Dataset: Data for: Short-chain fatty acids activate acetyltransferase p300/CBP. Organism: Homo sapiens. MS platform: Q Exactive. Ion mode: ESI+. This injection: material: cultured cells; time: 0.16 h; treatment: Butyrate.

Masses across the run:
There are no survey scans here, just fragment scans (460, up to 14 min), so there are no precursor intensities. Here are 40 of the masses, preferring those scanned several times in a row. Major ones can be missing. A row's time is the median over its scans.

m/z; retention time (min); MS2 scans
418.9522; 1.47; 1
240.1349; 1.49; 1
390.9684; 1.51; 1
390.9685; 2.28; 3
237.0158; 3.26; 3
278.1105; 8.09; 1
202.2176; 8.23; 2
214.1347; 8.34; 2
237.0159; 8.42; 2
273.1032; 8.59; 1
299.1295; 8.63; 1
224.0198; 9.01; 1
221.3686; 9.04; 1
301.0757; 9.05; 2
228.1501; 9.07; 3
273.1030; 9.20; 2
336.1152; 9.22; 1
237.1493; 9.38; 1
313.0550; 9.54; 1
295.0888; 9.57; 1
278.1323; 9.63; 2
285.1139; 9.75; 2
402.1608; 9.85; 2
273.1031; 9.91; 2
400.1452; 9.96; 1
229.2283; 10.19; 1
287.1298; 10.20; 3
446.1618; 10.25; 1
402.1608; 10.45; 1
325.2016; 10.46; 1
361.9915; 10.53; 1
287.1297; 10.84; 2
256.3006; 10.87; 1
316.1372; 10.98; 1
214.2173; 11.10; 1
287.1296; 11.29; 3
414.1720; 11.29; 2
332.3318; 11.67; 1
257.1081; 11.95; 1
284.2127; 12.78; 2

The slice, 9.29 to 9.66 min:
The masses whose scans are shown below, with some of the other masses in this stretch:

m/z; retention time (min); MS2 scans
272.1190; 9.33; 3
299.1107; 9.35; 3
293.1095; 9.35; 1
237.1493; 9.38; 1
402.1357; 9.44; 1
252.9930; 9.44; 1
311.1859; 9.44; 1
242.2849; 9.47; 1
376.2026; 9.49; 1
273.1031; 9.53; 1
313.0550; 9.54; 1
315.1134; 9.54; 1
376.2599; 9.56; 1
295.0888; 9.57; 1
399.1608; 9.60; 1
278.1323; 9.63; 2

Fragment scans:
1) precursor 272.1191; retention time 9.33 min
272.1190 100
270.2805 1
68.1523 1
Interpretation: Tentative composition C18H14N3+. A better scan would help confirm this.

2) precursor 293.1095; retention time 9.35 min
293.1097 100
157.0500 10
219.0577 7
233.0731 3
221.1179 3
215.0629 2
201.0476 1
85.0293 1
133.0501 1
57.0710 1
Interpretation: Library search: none. No confident formula. Losses from the precursor: C6H6 to 215.0629. Small ions: 157.0500 C7H9O4+, 133.0501 C5H9O4+.

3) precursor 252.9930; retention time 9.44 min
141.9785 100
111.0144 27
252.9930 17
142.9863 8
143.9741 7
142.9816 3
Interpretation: [M+H]+ of C10H8N2S3; best candidate, uncertain: 2-(pyridin-2-yltrisulfanyl)pyridine, c1ccc(SSSc2ccccn2)nc1. Likely class: Pyridines and derivatives.
Candidates for C10H8N2S3 [M+H]+, with the chance of each:
- 2-(pyridin-2-yltrisulfanyl)pyridine, c1ccc(SSSc2ccccn2)nc1 0.52
- 3-(pyridin-3-yltrisulfanyl)pyridine, c1cncc(SSSc2cccnc2)c1 0.04
- 4-(pyridin-4-yltrisulfanyl)pyridine, c1cc(SSSc2ccncc2)ccn1 0.03
- none of these 0.41
Fragment ions:
- m/z 111.0144 C5H5NS+•
- m/z 141.9785 C5H4NS2+
- m/z 252.9930 C10H9N2S3+ precursor

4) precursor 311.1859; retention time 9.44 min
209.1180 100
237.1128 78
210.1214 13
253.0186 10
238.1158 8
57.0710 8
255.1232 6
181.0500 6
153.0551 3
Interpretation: Likely formula C17H26O5 ([M+H]+, ion C17H27O5+).
Fragment ions:
- m/z 57.0710 C4H9+
- m/z 181.0500 C9H9O4+
- m/z 209.1180 C12H17O3+
- m/z 237.1128 C13H17O4+ (C4H10O lost)
- m/z 255.1232 C13H19O5+ (C4H8 lost)

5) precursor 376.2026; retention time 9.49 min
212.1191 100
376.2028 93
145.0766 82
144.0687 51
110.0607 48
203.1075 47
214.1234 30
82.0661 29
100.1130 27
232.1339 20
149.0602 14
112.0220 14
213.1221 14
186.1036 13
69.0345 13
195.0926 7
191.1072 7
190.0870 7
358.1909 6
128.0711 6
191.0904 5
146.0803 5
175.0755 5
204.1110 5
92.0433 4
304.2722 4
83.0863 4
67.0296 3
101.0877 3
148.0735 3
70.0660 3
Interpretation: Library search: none. Tentative formulas, best first: C15H30N5O4S+ 0.71; C23H26N3O2+ 0.13. If right, neutral C15H29N5O4S, [M+H]+. If C15H30N5O4S+: peaks explained: 191.1072 C12H15O2+, 191.0904 C12H15S+, 190.0870 C11H12NO2+, 186.1036 C11H12N3+, 175.0755 C11H11O2+, 149.0602 C9H9O2+, 145.0766 C9H9N2+, 128.0711 C6H10NO2+, 112.0220 C5H6NS+, 110.0607 C6H8NO+, 100.1130 C6H14N+, 82.0661 C5H8N+, 69.0345 C4H5O+.

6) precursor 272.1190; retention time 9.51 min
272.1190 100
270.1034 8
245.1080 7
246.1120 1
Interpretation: Likely formula C18H13N3 ([M+H]+, ion C18H14N3+).

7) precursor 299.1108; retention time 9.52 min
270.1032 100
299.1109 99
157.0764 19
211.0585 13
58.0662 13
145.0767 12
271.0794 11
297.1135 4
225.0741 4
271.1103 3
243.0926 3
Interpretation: The ion is C12H20NaO7+.

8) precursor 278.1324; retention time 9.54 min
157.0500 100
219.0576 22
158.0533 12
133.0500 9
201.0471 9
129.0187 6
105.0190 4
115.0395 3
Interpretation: [M+H]+ of C12H20O7, probably Triethyl citrate, CCOC(=O)CC(O)(CC(=O)OCC)C(=O)OCC. What was isolated is the M+1 isotope of that ion.

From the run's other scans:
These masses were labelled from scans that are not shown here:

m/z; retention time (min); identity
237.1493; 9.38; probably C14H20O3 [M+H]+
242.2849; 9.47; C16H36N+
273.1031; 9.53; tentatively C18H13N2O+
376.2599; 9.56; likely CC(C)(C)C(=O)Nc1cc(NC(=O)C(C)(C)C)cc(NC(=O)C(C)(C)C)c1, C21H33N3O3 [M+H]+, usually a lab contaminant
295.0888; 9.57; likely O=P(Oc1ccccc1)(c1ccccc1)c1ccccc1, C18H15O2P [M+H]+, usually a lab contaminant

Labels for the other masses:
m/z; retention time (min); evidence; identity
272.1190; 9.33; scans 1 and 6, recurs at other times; probably C18H13N3 [M+H]+ (perhaps background, or a peak's tail)
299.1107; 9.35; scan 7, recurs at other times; probably C12H20NaO7+ (perhaps background, or a peak's tail)
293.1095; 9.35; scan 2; unlabelled
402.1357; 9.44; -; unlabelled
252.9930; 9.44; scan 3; tentatively 2-(pyridin-2-yltrisulfanyl)pyridine, C10H8N2S3 [M+H]+
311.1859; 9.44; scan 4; probably C17H26O5 [M+H]+
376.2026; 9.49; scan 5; unlabelled
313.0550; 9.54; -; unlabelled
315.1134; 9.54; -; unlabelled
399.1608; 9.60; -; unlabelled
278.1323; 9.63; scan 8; perhaps an isotope peak of C12H21O7+